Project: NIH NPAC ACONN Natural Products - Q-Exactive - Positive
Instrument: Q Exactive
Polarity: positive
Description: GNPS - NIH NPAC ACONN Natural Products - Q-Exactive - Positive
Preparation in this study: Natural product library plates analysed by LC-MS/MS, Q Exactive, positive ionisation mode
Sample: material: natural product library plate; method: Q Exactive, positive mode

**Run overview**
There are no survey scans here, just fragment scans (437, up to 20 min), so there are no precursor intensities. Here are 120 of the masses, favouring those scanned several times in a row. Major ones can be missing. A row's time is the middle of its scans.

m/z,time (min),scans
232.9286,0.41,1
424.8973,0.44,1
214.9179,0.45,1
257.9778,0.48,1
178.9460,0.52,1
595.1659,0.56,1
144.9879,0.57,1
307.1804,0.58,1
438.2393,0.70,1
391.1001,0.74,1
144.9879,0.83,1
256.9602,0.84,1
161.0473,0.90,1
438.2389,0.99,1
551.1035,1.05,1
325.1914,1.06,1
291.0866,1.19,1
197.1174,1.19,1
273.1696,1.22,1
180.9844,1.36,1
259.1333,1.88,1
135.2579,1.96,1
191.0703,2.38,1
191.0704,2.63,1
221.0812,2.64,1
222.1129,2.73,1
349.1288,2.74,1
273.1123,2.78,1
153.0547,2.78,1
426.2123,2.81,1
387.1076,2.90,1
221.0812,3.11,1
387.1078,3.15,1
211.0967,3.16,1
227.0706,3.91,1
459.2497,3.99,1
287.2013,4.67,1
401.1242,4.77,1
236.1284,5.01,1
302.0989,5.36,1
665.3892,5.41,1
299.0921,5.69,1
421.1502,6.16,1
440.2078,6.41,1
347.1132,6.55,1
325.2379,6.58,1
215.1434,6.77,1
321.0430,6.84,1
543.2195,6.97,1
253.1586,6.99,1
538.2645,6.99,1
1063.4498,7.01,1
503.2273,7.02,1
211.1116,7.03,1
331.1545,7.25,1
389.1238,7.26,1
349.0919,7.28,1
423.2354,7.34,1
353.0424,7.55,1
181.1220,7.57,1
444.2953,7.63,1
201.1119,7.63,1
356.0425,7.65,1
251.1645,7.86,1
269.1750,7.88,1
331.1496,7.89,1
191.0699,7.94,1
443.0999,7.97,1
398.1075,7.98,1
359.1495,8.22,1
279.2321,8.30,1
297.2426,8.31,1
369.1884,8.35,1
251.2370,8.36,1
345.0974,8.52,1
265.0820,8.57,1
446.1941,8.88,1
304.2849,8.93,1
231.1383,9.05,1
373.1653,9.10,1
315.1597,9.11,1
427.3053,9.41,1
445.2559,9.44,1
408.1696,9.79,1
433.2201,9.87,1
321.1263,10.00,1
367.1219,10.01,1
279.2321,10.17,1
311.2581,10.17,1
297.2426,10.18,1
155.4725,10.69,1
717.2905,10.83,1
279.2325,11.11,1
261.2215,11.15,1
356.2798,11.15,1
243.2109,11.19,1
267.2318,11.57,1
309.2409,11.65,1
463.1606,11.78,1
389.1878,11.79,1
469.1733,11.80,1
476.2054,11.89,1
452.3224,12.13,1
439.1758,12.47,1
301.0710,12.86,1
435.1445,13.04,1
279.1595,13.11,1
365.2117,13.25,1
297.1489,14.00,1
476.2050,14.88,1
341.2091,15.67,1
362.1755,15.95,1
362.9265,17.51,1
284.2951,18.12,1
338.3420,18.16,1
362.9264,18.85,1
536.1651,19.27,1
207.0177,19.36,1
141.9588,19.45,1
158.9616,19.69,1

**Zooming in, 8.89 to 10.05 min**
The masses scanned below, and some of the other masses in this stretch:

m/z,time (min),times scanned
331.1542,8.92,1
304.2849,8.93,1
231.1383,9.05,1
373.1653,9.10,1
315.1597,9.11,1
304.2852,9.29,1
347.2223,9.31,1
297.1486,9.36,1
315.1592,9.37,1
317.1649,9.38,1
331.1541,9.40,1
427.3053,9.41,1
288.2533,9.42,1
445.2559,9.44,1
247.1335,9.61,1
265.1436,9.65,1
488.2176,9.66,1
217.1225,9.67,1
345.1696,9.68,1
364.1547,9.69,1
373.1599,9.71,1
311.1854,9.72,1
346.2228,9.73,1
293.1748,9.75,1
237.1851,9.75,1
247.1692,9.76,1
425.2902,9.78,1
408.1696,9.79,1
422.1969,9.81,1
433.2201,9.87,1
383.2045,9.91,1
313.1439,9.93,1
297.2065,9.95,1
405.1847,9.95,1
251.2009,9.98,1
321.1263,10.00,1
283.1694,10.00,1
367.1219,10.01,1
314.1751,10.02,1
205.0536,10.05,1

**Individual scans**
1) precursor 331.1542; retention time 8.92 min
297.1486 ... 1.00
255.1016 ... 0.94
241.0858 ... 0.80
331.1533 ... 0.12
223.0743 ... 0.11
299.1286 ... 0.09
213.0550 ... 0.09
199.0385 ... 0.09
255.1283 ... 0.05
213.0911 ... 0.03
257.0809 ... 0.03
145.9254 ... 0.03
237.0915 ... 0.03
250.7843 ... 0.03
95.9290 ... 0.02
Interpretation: Assigned ions: 299.1286 C18H19O4+, 255.1016 C16H15O3+, 241.0858 C15H13O3+. The ion is C19H23O5+. Confidence 0.98.

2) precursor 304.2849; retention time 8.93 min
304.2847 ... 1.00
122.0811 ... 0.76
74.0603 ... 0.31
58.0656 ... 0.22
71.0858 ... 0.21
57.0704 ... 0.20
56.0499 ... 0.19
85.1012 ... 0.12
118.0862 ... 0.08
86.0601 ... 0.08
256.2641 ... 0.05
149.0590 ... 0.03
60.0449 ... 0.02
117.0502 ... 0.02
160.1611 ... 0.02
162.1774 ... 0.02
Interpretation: Peaks explained: 122.0811 C4H12NO3+, 74.0603 C3H8NO+, 71.0858 C5H11+, 58.0656 C3H8N+, 57.0704 C4H9+, 56.0499 C3H6N+. The ion is C17H38NO3+. Confidence 0.96.

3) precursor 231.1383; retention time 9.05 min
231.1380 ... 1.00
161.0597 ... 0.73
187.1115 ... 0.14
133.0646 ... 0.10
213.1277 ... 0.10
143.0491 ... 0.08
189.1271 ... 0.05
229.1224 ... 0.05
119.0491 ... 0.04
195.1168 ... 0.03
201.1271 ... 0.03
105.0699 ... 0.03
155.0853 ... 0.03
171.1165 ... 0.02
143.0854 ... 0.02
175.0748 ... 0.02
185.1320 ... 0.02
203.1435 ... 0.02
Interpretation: The ion is C15H19O2+. Confidence 0.99.

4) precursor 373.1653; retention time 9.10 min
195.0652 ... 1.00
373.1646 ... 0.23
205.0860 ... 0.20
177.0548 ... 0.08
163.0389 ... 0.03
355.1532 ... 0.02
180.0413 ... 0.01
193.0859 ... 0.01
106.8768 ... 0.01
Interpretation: Assigned product ions: 205.0860 C12H13O3+, 195.0652 C10H11O4+, 177.0548 C10H9O3+. The ion is C21H25O6+. Confidence 0.98.

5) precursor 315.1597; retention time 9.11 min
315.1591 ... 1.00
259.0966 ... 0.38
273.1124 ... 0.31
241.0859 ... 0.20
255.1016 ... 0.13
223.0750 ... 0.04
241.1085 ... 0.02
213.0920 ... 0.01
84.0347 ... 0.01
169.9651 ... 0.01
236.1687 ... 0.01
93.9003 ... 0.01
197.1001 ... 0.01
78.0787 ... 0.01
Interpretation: Fragments: 273.1124 C16H17O4+, 259.0966 C15H15O4+, 241.0859 C15H13O3+. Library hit: 6-(1,1-dimethylallyl)-2-(1-hydroxy-1-methylethyl)-2,3-dihydro-7h-furo[3,2-g]chromen-7-one; C19H22O4; [M+H]+; C=CC(C)(C)c1cc2cc3c(cc2oc1=O)OC(C(C)(C)O)C3.

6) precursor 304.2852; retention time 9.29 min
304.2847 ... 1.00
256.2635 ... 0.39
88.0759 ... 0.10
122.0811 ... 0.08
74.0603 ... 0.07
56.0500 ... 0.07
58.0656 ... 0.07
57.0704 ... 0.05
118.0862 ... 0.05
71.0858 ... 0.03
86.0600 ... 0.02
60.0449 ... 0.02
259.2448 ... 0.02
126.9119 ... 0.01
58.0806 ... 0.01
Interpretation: Fragments: 256.2635 C16H34NO+, 122.0811 C4H12NO3+, 88.0759 C4H10NO+, 74.0603 C3H8NO+, 58.0656 C3H8N+, 56.0500 C3H6N+. Tentatively N,N-bis(2-hydroxyethyl)tridecan-1-amine oxide, CCCCCCCCCCCCC[N+]([O-])(CCO)CCO or a related isomer (C17H37NO3, [M+H]+). Confidence 0.56.

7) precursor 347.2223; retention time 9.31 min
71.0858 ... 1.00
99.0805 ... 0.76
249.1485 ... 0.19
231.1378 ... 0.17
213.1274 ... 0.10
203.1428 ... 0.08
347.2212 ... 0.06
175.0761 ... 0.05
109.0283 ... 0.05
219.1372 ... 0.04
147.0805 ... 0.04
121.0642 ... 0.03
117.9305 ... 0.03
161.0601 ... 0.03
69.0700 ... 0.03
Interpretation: Fragments: 249.1485 C15H21O3+, 99.0805 C6H11O+, 71.0858 C5H11+. The ion is C21H31O4+. Confidence 1.00.

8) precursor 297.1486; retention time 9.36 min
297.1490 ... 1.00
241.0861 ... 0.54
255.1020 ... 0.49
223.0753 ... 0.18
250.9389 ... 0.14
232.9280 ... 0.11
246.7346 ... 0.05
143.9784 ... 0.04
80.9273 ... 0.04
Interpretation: Fragment formulas: 255.1020 C16H15O3+, 241.0861 C15H13O3+, 223.0753 C15H11O2+. Ion C19H21O3+, likely [M+H]+ of C19H20O3; structure open. Confidence 0.91.
Candidates for C19H20O3 [M+H]+, with the chance of each:
9% Dimethyl allyl xanthyletin, C=CC(C)(C)c1cc2cc3c(cc2oc1=O)OC(C)(C)C=C3
4% exo-Dehydrochalepin, C=CC(C)(C)c1cc2cc3c(cc2oc1=O)OC(C(=C)C)C3
87% not listed

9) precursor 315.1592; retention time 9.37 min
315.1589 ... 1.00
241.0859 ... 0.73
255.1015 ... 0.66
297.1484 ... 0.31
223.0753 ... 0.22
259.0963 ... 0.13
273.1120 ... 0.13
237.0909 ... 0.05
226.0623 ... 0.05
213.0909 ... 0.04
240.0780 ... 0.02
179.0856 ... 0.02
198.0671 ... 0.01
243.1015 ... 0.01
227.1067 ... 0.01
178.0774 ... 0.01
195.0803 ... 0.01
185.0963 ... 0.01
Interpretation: Fragment formulas: 273.1120 C16H17O4+, 259.0963 C15H15O4+, 255.1015 C16H15O3+, 241.0859 C15H13O3+. Formula C19H22O4, ion [M+H]+. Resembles 6-(1,1-dimethylallyl)-2-(1-hydroxy-1-methylethyl)-2,3-dihydro-7h-furo[3,2-g]chromen-7-one (C=CC(C)(C)c1cc2cc3c(cc2oc1=O)OC(C(C)(C)O)C3) but not peak for peak; possibly an isomer.

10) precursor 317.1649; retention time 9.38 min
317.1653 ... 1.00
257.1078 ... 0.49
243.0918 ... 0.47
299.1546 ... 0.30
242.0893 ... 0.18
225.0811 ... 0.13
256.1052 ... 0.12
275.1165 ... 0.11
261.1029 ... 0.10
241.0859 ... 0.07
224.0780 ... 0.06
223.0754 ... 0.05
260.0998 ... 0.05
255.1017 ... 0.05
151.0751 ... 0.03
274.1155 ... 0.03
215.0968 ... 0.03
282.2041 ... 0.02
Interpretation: Fragment formulas: 299.1546 C21H19N2+, 257.1078 C18H13N2+, 243.0918 C17H11N2+. Ion C21H21N2O+, likely [M+H]+ of C21H20N2O; structure open. Confidence 0.84.

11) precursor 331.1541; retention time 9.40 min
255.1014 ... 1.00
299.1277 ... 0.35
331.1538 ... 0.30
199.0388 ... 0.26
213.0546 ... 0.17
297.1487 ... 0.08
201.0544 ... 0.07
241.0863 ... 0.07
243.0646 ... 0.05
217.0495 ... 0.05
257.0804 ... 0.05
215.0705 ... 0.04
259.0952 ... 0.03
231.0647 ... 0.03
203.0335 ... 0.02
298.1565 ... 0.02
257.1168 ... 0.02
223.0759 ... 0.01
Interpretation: Peaks explained: 299.1277 C18H19O4+, 255.1014 C16H15O3+. The ion is C19H23O5+. Confidence 0.99.

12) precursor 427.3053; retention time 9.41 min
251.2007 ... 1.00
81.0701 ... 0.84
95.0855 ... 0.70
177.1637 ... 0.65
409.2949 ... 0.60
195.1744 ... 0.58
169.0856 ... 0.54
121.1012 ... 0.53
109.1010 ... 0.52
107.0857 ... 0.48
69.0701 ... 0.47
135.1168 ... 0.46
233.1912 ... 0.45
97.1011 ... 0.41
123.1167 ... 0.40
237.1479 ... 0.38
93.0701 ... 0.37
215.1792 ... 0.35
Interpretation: Assigned ions: 251.2007 C16H27O2+, 81.0701 C6H9+. Tentative composition C24H43O6+. Confidence 0.69.

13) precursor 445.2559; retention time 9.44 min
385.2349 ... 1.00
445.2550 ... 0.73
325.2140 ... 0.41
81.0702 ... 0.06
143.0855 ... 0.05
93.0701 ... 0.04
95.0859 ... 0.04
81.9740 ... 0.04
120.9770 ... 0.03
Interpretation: Peaks explained: 385.2349 C22H34NaO4+, 325.2140 C20H30NaO2+, 143.0855 C11H11+, 81.0702 C6H9+. Ion C24H38NaO6+, likely [M+Na]+ of C24H38O6; structure open. Confidence 0.99.

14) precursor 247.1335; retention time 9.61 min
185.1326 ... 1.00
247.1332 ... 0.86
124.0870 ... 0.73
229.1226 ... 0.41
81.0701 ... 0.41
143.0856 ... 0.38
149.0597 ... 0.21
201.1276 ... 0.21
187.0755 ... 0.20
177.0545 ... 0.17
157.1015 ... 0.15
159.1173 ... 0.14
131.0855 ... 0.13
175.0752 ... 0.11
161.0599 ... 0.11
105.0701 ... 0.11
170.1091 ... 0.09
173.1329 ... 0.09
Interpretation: Assigned product ions: 229.1226 C15H17O2+, 185.1326 C14H17+, 81.0701 C6H9+. The ion is C15H19O3+. Confidence 1.00.

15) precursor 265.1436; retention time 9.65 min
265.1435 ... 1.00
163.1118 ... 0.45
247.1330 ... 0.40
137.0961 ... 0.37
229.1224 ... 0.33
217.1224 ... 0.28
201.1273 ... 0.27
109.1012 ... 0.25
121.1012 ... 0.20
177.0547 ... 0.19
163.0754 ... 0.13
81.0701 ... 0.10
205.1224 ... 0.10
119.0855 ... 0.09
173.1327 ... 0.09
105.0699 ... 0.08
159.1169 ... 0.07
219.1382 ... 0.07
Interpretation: Assigned ions: 247.1330 C15H19O3+, 229.1224 C15H17O2+, 217.1224 C14H17O2+, 201.1273 C14H17O+, 163.1118 C11H15O+, 137.0961 C9H13O+. The ion is C15H21O4+. Confidence 1.00.

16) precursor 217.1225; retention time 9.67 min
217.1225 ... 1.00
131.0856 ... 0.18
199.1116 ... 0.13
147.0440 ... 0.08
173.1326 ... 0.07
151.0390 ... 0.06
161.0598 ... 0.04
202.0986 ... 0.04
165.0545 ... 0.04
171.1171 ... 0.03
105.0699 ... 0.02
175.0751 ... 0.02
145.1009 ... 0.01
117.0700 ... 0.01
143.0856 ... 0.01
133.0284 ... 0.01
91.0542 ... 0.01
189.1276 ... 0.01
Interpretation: Fragments: 199.1116 C14H15O+, 131.0856 C10H11+. The ion is C14H17O2+. Confidence 0.99.

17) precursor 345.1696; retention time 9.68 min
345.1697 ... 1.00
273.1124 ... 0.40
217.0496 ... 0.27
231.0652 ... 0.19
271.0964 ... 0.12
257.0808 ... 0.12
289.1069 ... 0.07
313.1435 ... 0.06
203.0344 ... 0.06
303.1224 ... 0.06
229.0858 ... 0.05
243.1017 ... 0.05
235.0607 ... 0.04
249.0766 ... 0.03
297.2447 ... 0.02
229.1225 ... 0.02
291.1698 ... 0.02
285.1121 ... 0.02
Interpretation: Peaks explained: 273.1124 C16H17O4+, 217.0496 C12H9O4+. Ion C20H25O5+, likely [M+H]+ of C20H24O5; structure open. Confidence 0.76.

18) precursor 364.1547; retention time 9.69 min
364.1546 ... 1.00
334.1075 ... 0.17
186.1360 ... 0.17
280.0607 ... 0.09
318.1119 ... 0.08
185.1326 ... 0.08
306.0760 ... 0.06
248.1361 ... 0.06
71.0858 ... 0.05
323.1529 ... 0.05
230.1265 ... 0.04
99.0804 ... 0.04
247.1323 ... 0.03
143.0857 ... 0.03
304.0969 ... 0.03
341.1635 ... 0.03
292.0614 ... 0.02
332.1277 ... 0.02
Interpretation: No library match. No formula scored well. Neutral losses: CH4O to 332.1277, C2H6O to 318.1119. Small ions: 143.0857 C11H11+, 99.0804 C6H11O+, 71.0858 C5H11+.

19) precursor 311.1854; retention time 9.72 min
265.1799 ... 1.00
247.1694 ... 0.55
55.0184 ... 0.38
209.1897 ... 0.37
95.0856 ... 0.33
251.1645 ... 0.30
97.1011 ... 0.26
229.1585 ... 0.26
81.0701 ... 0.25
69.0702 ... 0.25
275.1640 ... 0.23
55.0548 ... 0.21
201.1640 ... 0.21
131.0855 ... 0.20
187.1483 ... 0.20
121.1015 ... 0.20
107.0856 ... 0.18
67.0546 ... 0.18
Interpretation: Assigned ions: 265.1799 C16H25O3+, 247.1694 C16H23O2+, 55.0184 C3H3O+. The ion is C17H27O5+. Confidence 1.00.

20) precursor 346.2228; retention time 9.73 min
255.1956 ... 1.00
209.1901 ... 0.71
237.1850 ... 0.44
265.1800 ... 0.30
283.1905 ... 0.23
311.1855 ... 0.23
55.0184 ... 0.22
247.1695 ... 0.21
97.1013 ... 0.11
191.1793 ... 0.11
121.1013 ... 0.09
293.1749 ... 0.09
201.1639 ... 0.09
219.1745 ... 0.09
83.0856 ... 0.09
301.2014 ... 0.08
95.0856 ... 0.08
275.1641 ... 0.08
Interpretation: Peaks explained: 255.1956 C15H27O3+, 209.1901 C14H25O+. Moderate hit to 2-[(1S)-1-carboxyundecyl]-5-oxotetrahydrofuran-2-carboxylic acid, CCCCCCCCCCC(C(=O)O)C1(C(=O)O)CCC(=O)O1; C17H28O6 as [M+NH4]+. The formula is firmer than the structure. Branching and double-bond position are not determined by this spectrum.

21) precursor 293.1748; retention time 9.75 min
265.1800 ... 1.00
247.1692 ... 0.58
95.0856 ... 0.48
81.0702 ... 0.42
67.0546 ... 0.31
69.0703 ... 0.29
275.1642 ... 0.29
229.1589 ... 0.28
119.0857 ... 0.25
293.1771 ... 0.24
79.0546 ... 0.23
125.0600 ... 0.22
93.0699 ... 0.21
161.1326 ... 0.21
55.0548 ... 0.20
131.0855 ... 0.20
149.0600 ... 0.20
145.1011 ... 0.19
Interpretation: Elutes with scan 20, and the two masses fit one molecule, C17H28O6, as [M+NH4]+ there and [M+H-2H2O]+ here. The ion is then C17H25O4+.

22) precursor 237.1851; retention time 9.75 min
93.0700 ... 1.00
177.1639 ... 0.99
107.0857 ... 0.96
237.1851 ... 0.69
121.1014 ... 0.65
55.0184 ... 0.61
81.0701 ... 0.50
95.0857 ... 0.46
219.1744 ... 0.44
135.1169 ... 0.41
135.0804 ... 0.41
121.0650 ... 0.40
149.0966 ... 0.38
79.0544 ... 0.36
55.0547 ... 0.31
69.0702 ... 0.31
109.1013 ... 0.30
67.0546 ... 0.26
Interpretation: Fragment formulas: 177.1639 C13H21+, 107.0857 C8H11+, 93.0700 C7H9+. The ion is C15H25O2+. Confidence 1.00.

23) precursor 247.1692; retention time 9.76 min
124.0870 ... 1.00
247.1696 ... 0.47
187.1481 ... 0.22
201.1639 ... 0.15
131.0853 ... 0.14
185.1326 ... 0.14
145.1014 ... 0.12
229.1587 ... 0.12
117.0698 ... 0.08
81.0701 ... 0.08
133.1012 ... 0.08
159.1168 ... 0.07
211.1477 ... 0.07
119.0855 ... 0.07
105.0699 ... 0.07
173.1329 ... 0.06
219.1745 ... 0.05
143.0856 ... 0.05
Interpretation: Peaks explained: 229.1587 C16H21O+, 201.1639 C15H21+, 187.1481 C14H19+, 185.1326 C14H17+, 145.1014 C11H13+, 131.0853 C10H11+. The ion is C16H23O2+.

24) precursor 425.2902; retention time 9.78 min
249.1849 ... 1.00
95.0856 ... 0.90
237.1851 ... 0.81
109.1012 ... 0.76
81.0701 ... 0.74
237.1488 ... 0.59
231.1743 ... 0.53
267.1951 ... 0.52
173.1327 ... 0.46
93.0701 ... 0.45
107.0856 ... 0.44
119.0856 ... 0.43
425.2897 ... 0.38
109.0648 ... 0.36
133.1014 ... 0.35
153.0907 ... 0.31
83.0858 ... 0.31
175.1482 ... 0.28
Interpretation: Peaks explained: 249.1849 C16H25O2+, 95.0856 C7H11+. The ion is C24H41O6+. Confidence 0.95.

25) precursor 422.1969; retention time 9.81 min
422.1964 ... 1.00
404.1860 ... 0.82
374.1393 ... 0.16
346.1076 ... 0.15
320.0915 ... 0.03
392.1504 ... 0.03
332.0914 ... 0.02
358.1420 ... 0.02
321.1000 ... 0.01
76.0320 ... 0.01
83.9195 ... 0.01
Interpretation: Assigned ions: 404.1860 C25H26NO4+, 374.1393 C23H20NO4+, 320.0915 C19H14NO4+. The ion is C25H28NO5+. Confidence 0.93.

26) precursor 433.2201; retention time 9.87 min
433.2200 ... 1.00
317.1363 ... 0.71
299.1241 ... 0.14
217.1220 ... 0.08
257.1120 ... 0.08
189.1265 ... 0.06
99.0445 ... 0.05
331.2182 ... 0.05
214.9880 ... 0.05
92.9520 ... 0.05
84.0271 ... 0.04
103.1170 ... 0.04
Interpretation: Peaks explained: 317.1363 C16H22NaO5+, 217.1220 C14H17O2+, 189.1265 C13H17O+. Tentative composition C22H34NaO7+. Confidence 0.89.

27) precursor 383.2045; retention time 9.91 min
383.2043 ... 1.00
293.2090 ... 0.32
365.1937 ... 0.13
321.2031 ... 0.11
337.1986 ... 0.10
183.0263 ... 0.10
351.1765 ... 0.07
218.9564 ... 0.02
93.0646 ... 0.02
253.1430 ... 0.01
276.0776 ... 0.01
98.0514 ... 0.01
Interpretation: Assigned product ions: 365.1937 C18H30NaO6+, 337.1986 C17H30NaO5+, 321.2031 C17H30NaO4+, 293.2090 C16H30NaO3+. Tentatively CCCCCCCCCCC(C(=O)O)C(O)(CCC(=O)OC)C(=O)O or a related isomer (C18H32O7, [M+Na]+). Confidence 0.59.
Candidates for C18H32O7 [M+Na]+, with the chance of each:
28% CCCCCCCCCCC(C(=O)O)C(O)(CCC(=O)OC)C(=O)O
6% 2-(6-ethoxycarbonylundecan-6-yl)-2-hydroxybutanedioic acid, CCCCCC(CCCCC)(C(=O)OCC)C(O)(CC(=O)O)C(=O)O
3% 3,5-diethyl-4-hydroxyundecane-2,3,4-tricarboxylic acid, CCCCCCC(CC)(C(=O)O)C(O)(C(=O)O)C(CC)(CC)C(=O)O
63% not listed

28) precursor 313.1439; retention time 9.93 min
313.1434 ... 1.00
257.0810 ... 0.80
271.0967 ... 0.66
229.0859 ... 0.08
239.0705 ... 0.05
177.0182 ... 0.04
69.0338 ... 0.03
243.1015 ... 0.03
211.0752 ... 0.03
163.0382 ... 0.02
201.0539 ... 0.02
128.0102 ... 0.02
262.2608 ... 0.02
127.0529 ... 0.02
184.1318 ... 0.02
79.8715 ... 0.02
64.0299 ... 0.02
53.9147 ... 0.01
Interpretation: Fragment formulas: 271.0967 C16H15O4+, 257.0810 C15H13O4+, 229.0859 C14H13O3+. Ion C19H21O4+, likely [M+H]+ of C19H20O4; structure open. Confidence 0.73. Likely class: Coumarins and derivatives.

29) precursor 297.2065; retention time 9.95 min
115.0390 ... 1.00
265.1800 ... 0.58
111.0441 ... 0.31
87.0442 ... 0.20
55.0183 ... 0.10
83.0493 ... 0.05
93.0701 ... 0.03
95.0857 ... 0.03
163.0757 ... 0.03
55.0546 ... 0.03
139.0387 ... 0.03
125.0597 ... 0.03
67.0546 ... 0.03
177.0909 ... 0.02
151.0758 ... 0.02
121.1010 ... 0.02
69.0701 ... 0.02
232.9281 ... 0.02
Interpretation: Tentative composition C17H29O4+. Confidence 0.89.

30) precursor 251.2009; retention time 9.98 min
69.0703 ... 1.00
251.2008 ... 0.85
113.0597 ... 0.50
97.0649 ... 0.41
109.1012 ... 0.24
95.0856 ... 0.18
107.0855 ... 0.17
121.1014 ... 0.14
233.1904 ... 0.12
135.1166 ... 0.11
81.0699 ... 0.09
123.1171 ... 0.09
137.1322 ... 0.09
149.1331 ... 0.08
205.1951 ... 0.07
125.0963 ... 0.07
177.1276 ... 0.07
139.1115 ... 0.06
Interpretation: Fragments: 113.0597 C6H9O2+, 109.1012 C8H13+, 97.0649 C6H9O+, 69.0703 C5H9+. The ion is C16H27O2+. Confidence 0.99.
Candidates for C16H26O2 [M+H]+, with the chance of each:
6% CC(C)=CCCC(C)C=COC(=O)C1(C)CC1C
5% [(2E)-3,7-dimethylocta-2,6-dienyl] 4-methylpent-3-enoate, CC(C)=CCCC(C)=CCOC(=O)CC=C(C)C
89% not listed

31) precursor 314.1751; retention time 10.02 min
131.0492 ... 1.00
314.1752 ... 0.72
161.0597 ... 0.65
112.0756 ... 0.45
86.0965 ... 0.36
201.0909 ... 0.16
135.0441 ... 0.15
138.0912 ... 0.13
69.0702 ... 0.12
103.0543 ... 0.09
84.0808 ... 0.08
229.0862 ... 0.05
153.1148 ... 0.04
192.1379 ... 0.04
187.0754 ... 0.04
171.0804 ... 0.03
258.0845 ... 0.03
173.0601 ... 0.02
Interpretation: Assigned ions: 201.0909 C13H13O2+, 161.0597 C10H9O2+, 135.0441 C8H7O2+, 131.0492 C9H7O+, 112.0756 C6H10NO+, 86.0965 C5H12N+. The ion is C19H24NO3+. Confidence 1.00. Likely class: Benzodioxoles.

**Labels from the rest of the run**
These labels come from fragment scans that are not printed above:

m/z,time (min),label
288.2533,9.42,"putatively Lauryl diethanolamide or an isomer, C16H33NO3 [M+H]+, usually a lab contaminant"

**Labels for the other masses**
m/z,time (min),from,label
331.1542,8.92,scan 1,C19H23O5+
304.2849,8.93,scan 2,C17H38NO3+
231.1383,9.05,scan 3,C15H19O2+
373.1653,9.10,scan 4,C21H25O6+
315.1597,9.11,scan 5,"putatively 6-(1,1-dimethylallyl)-2-(1-hydroxy-1-methylethyl)-2,3-dihydro-7h-furo[3,2-g]chromen-7-one, C19H22O4 [M+H]+"
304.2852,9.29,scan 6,"tentatively N,N-bis(2-hydroxyethyl)tridecan-1-amine oxide or an isomer, C17H37NO3 [M+H]+, usually a lab contaminant"
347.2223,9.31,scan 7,C21H31O4+
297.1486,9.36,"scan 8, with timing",probably [M+H-H2O]+ of the molecule that gives 315.1592 (C19H22O4)
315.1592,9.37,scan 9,"tentatively 6-(1,1-dimethylallyl)-2-(1-hydroxy-1-methylethyl)-2,3-dihydro-7h-furo[3,2-g]chromen-7-one or an isomer, C19H22O4 [M+H]+"
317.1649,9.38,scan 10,probably C21H20N2O [M+H]+
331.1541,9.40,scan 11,C19H23O5+
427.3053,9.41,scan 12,tentatively C24H43O6+
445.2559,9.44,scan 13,probably C24H38O6 [M+Na]+
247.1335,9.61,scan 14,C15H19O3+
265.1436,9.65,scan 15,C15H21O4+
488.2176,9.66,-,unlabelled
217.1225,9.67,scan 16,C14H17O2+
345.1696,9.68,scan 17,probably C20H24O5 [M+H]+
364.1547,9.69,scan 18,unlabelled
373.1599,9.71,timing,probably [M+2Na-H]+ of the molecule that gives 346.2228 (C17H28O6)
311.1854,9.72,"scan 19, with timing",probably [M+H-H2O]+ of the molecule that gives 346.2228 (C17H28O6)
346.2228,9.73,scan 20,"tentatively 2-[(1S)-1-carboxyundecyl]-5-oxotetrahydrofuran-2-carboxylic acid or an isomer, C17H28O6 [M+NH4]+"
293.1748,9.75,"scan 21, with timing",probably [M+H-2H2O]+ of the molecule that gives 346.2228 (C17H28O6)
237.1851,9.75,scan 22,C15H25O2+
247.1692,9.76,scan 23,probably C16H23O2+
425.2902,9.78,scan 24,C24H41O6+
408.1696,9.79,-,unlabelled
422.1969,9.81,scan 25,C25H28NO5+
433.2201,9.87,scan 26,tentatively C22H34NaO7+
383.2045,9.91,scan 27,"tentatively CCCCCCCCCCC(C(=O)O)C(O)(CCC(=O)OC)C(=O)O or an isomer, C18H32O7 [M+Na]+"
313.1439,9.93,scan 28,probably C19H20O4 [M+H]+
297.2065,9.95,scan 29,tentatively C17H29O4+
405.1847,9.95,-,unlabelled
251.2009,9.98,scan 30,C16H27O2+
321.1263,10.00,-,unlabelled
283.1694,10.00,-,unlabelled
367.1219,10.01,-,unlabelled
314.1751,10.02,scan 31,C19H24NO3+
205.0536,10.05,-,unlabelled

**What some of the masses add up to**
- At 9.37 min, 2 masses probably come from one molecule, tentatively 6-(1,1-dimethylallyl)-2-(1-hydroxy-1-methylethyl)-2,3-dihydro-7h-furo[3,2-g]chromen-7-one or an isomer (C19H22O4): 315.1592 [M+H]+ and 297.1486 [M+H-H2O]+.
- At 9.73 min, 4 masses probably come from one molecule, tentatively 2-[(1S)-1-carboxyundecyl]-5-oxotetrahydrofuran-2-carboxylic acid or an isomer (C17H28O6): 346.2228 [M+NH4]+, 311.1854 [M+H-H2O]+, 293.1748 [M+H-2H2O]+ and 373.1599 [M+2Na-H]+.